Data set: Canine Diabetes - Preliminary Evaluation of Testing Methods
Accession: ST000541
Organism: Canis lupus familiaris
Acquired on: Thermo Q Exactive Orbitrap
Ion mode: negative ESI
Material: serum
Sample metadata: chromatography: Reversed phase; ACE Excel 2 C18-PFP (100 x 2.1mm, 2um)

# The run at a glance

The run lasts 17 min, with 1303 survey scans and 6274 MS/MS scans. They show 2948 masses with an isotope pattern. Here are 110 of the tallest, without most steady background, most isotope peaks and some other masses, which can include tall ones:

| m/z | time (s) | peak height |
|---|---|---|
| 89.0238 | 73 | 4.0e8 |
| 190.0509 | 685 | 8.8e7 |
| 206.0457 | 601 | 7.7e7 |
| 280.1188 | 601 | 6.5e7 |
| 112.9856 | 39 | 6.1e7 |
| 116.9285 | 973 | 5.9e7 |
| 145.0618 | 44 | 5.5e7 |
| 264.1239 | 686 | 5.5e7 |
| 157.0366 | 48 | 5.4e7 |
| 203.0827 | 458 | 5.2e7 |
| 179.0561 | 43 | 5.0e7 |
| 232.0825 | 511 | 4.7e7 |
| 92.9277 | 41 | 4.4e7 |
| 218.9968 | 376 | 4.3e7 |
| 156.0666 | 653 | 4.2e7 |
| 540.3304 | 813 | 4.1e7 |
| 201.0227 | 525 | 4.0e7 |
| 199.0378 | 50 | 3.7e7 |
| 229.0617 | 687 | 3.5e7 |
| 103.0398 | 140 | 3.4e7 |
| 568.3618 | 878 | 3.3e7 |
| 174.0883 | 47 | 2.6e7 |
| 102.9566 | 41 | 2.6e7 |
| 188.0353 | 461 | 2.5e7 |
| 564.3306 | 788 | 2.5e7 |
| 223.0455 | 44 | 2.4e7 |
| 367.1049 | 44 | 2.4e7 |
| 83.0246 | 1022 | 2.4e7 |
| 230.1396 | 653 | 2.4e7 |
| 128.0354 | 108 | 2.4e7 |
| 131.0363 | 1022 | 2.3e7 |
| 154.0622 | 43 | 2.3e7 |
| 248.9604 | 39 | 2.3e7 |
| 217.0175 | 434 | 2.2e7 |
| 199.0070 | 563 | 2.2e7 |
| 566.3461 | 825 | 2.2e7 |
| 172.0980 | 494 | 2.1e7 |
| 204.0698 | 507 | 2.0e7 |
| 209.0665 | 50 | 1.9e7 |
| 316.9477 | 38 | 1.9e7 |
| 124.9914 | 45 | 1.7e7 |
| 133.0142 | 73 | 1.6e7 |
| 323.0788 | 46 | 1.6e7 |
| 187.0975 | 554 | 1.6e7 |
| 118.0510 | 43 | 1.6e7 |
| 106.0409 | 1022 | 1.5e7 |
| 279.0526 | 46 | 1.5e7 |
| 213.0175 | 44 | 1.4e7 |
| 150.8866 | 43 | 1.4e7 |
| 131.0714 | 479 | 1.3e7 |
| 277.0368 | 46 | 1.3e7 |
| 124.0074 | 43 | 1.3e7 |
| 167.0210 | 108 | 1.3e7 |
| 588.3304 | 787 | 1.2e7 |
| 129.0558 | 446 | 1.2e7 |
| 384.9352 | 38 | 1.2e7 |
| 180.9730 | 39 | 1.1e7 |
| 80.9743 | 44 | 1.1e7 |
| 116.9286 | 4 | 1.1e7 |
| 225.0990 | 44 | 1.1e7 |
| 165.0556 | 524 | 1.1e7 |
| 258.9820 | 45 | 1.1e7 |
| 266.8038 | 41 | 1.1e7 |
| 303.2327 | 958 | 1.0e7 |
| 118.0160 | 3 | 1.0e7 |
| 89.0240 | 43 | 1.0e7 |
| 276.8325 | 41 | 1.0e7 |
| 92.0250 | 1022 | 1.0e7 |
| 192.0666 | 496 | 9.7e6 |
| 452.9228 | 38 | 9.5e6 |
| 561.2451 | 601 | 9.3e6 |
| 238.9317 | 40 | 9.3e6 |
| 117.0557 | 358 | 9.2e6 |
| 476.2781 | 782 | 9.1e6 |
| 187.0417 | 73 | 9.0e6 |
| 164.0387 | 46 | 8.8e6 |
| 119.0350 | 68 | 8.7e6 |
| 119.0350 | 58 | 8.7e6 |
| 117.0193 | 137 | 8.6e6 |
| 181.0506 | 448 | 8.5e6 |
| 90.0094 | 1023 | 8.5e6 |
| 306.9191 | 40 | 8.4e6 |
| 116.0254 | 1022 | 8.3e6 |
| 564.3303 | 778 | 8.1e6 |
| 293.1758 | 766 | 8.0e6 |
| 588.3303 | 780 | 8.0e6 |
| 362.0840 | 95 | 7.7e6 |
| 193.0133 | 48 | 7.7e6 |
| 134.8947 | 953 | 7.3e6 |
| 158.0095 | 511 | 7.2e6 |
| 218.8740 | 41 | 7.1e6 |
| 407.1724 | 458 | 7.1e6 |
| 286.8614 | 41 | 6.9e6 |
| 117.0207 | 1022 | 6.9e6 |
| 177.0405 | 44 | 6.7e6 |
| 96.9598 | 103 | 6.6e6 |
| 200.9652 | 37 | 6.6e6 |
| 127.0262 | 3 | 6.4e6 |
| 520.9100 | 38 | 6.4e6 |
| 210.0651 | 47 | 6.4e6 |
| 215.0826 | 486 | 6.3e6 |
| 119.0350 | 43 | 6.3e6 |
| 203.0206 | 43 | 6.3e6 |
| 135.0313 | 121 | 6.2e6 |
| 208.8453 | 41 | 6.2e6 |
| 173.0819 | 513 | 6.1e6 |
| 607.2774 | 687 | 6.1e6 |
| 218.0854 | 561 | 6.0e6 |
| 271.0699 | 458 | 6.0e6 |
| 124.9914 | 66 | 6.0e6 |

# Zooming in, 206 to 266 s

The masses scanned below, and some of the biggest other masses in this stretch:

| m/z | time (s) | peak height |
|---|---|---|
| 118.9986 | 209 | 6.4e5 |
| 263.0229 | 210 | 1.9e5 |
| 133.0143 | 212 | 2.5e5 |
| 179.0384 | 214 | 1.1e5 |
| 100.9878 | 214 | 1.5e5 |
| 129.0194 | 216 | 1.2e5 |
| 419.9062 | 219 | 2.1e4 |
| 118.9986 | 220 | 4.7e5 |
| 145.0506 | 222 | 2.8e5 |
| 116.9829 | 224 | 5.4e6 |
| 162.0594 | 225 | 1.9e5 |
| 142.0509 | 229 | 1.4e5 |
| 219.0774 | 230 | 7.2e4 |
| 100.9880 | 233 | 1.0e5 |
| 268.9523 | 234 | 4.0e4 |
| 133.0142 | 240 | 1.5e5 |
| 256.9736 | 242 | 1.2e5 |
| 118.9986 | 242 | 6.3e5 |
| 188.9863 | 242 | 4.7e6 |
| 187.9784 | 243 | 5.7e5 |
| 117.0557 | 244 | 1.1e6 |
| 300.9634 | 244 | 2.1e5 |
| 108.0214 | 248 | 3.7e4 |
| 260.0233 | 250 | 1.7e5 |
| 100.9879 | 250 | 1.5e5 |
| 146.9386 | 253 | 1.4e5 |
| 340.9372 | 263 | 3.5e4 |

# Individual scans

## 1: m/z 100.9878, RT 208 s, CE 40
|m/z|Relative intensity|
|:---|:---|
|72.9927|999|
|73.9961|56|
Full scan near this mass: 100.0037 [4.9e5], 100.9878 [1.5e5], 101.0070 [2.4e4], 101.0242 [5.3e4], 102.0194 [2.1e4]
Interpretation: C3HO4-; most likely C3H2O4 as [M-H]-. No structure assigned. Estimated probability 0.94.
Possible structures for C3H2O4 [M-H]- (probability):
  4-hydroxyoxetane-2,3-dione, O=C1OC(O)C1=O (0.18)
  2,5,6-trioxatricyclo[2.1.1.01,4]hexan-3-ol, OC1OC23OC12O3 (0.12)
  formyl 2-oxoacetate, O=COC(=O)C=O (0.05)
  not listed (0.65)

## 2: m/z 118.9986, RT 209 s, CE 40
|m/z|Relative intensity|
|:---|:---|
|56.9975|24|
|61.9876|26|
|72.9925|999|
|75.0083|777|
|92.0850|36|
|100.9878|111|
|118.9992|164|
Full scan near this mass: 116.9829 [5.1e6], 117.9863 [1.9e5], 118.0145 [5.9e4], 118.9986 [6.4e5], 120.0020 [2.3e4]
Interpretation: The ion is C3H3O5-. Estimated probability 1.00.

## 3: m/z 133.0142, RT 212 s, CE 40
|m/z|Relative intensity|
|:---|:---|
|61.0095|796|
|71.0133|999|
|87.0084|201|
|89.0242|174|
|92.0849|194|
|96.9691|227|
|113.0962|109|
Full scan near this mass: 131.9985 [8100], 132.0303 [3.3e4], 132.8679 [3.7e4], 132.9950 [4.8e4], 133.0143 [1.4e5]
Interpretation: The ion is C4H5O5-. Estimated probability 1.00.

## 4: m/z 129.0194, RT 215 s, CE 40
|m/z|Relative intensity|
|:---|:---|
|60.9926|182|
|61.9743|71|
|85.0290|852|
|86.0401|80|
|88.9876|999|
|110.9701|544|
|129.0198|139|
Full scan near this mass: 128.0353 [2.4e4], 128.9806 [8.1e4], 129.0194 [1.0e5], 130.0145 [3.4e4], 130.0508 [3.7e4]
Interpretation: C5H5O4-; most likely C5H6O4 as [M-H]-. No structure assigned. Estimated probability 0.93.

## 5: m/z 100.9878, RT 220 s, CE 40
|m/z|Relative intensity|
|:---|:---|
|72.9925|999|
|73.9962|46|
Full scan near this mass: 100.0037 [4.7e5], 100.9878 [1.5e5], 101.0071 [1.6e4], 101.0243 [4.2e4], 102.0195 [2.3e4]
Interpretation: C3HO4-; most likely C3H2O4 as [M-H]-. No structure assigned. Estimated probability 0.93.
Possible structures (probability):
  4-hydroxyoxetane-2,3-dione, O=C1OC(O)C1=O as [M-H]- (0.13)
  2,3-Dioxopropanoic acid, O=CC(=O)C(=O)O as [M-H]- (0.09)
  2,5,6-trioxatricyclo[2.1.1.01,4]hexan-3-ol, OC1OC23OC12O3 as [M-H]- (0.06)
  formyl 2-oxoacetate, O=COC(=O)C=O as [M-H]- (0.04)
  Tartronic acid, O=C(O)C(O)C(=O)O as [M-H-H2O]- (0.03)
  not listed (0.65)

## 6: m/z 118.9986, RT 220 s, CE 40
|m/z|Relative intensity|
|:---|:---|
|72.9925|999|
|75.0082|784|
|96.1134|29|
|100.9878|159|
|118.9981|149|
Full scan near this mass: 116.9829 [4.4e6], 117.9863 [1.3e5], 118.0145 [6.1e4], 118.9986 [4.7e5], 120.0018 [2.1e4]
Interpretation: The ion is C3H3O5-. Estimated probability 1.00.

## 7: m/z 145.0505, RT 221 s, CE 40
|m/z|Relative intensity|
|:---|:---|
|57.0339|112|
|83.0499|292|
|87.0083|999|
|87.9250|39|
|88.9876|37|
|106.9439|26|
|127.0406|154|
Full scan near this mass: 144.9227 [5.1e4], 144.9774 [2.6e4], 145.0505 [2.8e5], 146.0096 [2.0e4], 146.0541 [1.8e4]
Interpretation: The ion is C6H9O4-. Estimated probability 1.00.

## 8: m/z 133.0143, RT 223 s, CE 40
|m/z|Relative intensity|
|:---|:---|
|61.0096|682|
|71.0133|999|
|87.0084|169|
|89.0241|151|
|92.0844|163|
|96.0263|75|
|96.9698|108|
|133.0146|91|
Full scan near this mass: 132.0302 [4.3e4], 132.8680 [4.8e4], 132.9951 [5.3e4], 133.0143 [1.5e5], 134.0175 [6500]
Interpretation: The ion is C4H5O5-. Estimated probability 1.00.

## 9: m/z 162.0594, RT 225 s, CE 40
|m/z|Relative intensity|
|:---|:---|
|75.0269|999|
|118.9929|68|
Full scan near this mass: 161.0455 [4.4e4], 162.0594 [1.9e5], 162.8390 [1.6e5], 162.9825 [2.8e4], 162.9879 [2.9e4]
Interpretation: C6H12NO2S-; most likely C6H13NO2S as [M-H]-. No structure assigned. Estimated probability 0.98.

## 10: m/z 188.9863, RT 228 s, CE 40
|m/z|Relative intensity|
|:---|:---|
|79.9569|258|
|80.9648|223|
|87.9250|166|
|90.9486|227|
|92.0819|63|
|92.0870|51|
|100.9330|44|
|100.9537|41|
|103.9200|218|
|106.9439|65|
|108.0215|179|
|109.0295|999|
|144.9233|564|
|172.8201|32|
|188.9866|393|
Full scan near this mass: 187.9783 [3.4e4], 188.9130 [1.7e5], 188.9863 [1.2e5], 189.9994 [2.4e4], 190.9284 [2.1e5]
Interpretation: C6H5O5S-; most likely C6H6O5S as [M-H]-. No structure assigned. Estimated probability 0.99.
Possible structures for C6H6O5S [M-H]- (probability):
  Quinol sulfate, O=S(=O)(O)Oc1ccc(O)cc1 (0.23)
  1-hydroxy-6-oxocyclohexa-2,4-diene-1-sulfonic acid, O=C1C=CC=CC1(O)S(=O)(=O)O (0.13)
  Pyrocatechol sulfate, O=S(=O)(O)Oc1ccccc1O (0.09)
  2,5-dioxocyclohex-3-ene-1-sulfonic acid, O=C1C=CC(=O)C(S(=O)(=O)O)C1 (0.05)
  1-hydroxy-4-oxocyclohexa-2,5-diene-1-sulfonic acid, O=C1C=CC(O)(S(=O)(=O)O)C=C1 (0.03)
  not listed (0.47)

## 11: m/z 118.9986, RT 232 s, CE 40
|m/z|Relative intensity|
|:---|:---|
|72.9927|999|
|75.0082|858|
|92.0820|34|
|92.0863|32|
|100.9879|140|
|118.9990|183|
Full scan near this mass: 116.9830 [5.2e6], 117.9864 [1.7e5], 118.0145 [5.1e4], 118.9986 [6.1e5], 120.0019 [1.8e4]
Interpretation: The ion is C3H3O5-. Estimated probability 1.00.

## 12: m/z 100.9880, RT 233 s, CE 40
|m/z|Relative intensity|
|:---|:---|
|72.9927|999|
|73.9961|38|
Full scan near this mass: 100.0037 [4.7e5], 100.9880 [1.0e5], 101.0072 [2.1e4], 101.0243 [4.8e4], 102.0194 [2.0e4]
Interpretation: C3HO4-; most likely C3H2O4 as [M-H]-. No structure assigned. Estimated probability 0.93.
Possible structures (probability):
  4-hydroxyoxetane-2,3-dione, O=C1OC(O)C1=O as [M-H]- (0.13)
  2,3-Dioxopropanoic acid, O=CC(=O)C(=O)O as [M-H]- (0.09)
  2,5,6-trioxatricyclo[2.1.1.01,4]hexan-3-ol, OC1OC23OC12O3 as [M-H]- (0.06)
  formyl 2-oxoacetate, O=COC(=O)C=O as [M-H]- (0.04)
  Tartronic acid, O=C(O)C(O)C(=O)O as [M-H-H2O]- (0.03)
  not listed (0.65)

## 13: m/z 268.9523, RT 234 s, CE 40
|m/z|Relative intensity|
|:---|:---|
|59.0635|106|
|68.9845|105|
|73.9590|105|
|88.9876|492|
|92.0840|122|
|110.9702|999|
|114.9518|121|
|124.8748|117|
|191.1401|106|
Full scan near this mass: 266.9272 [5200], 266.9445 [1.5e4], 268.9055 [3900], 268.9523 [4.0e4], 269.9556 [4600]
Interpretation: Reads as inorganic or metal-containing ion. Estimated probability 0.80.

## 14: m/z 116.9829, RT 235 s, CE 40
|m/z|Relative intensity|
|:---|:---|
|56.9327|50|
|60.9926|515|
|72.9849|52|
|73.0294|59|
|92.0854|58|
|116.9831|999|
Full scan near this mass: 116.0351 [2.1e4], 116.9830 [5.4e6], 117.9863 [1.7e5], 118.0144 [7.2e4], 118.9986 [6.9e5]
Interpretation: C3HO5-; most likely C3H2O5 as [M-H]-. No structure assigned. Estimated probability 0.98. Class: Carboxylic acids and derivatives.
Possible structures for C3H2O5 [M-H]- (probability):
  O=C1OC(=O)C(O)O1 (in silico) (0.12)
  carboxy 2-oxoacetate, O=CC(=O)OC(=O)O (0.11)
  not listed (0.77)

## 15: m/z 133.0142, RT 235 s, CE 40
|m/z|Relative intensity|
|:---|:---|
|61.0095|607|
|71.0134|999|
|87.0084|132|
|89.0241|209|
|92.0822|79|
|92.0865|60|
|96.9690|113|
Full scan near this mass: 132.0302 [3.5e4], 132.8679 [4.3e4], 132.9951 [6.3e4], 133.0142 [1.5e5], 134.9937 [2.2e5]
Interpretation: The ion is C4H5O5-. Estimated probability 1.00.

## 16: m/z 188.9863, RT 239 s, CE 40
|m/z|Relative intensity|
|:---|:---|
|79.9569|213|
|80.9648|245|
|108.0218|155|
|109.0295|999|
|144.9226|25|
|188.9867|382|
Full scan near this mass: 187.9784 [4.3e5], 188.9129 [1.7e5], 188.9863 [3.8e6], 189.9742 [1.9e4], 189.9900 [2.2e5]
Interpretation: The ion is C6H5O5S-. Estimated probability 1.00.

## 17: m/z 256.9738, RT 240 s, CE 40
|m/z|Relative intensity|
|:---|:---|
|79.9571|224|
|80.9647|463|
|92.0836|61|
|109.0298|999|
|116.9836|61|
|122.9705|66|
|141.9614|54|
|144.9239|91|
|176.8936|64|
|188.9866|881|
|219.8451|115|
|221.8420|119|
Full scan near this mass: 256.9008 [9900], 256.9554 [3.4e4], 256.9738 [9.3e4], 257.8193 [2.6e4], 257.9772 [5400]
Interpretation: Appears at about the same time as scan 10, and together they fit one molecule, C6H6O5S, as [M-H]- there and [M-H+HCOONa]- here. That would make the ion C7H6NaO7S-.

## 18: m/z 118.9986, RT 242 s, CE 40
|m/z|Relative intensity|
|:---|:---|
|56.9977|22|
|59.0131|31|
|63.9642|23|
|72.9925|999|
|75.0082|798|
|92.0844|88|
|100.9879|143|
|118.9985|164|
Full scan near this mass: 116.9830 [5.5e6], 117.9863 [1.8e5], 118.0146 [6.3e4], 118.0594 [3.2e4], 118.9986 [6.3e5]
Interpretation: The ion is C3H3O5-. Estimated probability 1.00.

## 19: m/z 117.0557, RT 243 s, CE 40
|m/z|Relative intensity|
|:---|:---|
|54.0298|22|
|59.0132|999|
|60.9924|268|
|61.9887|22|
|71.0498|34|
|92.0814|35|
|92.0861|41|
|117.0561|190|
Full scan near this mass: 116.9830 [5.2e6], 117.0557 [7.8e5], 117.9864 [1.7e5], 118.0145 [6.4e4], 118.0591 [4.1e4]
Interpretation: The ion is C5H9O3-. Estimated probability 1.00.

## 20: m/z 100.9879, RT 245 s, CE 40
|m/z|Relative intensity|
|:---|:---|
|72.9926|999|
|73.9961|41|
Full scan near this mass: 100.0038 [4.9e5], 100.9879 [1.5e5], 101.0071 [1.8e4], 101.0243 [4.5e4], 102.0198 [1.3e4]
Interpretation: C3HO4-; most likely C3H2O4 as [M-H]-. No structure assigned. Estimated probability 0.93.
Possible structures (probability):
  4-hydroxyoxetane-2,3-dione, O=C1OC(O)C1=O as [M-H]- (0.13)
  2,3-Dioxopropanoic acid, O=CC(=O)C(=O)O as [M-H]- (0.09)
  2,5,6-trioxatricyclo[2.1.1.01,4]hexan-3-ol, OC1OC23OC12O3 as [M-H]- (0.06)
  formyl 2-oxoacetate, O=COC(=O)C=O as [M-H]- (0.04)
  Tartronic acid, O=C(O)C(O)C(=O)O as [M-H-H2O]- (0.03)
  not listed (0.65)

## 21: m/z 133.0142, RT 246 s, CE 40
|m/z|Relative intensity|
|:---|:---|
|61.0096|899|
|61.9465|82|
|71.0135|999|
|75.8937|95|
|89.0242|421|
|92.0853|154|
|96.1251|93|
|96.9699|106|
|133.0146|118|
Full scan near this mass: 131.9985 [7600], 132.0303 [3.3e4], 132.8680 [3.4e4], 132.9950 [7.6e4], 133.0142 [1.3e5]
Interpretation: The ion is C4H5O5-. Estimated probability 1.00.

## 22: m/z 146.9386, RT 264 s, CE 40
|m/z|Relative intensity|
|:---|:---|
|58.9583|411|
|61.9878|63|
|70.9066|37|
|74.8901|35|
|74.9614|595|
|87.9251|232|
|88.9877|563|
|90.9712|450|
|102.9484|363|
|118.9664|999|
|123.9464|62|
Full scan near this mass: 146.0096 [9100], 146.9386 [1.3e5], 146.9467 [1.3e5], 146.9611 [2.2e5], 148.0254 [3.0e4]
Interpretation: Reads as inorganic or metal-containing ion. Estimated probability 0.80. The spectrum may be mixed.

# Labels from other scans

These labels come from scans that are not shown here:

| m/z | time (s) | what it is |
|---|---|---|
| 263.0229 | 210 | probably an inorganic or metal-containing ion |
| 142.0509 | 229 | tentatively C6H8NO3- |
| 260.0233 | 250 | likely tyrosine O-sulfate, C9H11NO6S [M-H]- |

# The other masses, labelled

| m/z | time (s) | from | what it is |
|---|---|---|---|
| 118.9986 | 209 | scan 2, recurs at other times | C3H3O5- (perhaps background, or a peak's tail) |
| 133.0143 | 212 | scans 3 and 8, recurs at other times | C4H5O5- (perhaps background, or a peak's tail) |
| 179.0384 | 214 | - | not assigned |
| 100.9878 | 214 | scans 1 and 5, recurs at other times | probably C3H2O4 [M-H]- (perhaps background, or a peak's tail) |
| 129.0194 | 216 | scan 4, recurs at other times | probably C5H6O4 [M-H]- (perhaps background, or a peak's tail) |
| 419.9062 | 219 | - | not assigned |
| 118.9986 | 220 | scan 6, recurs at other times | C3H3O5- (perhaps background, or a peak's tail) |
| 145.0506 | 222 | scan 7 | C6H9O4- |
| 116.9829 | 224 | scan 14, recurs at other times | probably C3H2O5 [M-H]- (perhaps background, or a peak's tail) |
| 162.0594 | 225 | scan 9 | probably C6H13NO2S [M-H]- |
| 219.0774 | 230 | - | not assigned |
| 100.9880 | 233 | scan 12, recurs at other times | probably C3H2O4 [M-H]- (perhaps background, or a peak's tail) |
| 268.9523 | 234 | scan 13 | probably an inorganic or metal-containing ion |
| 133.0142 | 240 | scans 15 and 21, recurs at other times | C4H5O5- (perhaps background, or a peak's tail) |
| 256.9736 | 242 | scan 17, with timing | probably [M-H+HCOONa]- of the molecule that gives 188.9863 (C6H6O5S) |
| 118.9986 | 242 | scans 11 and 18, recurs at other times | C3H3O5- (perhaps background, or a peak's tail) |
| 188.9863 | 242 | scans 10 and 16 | probably C6H6O5S [M-H]- |
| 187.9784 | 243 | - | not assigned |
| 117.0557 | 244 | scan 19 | C5H9O3- |
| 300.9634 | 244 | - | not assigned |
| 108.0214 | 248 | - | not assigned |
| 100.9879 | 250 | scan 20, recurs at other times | probably C3H2O4 [M-H]- (perhaps background, or a peak's tail) |
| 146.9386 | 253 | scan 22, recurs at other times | probably an inorganic or metal-containing ion (perhaps background, or a peak's tail) |
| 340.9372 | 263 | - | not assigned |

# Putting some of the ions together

- At 242 s, 2 masses probably come from one molecule, C6H6O5S: 188.9863 [M-H]- and 256.9736 [M-H+HCOONa]-.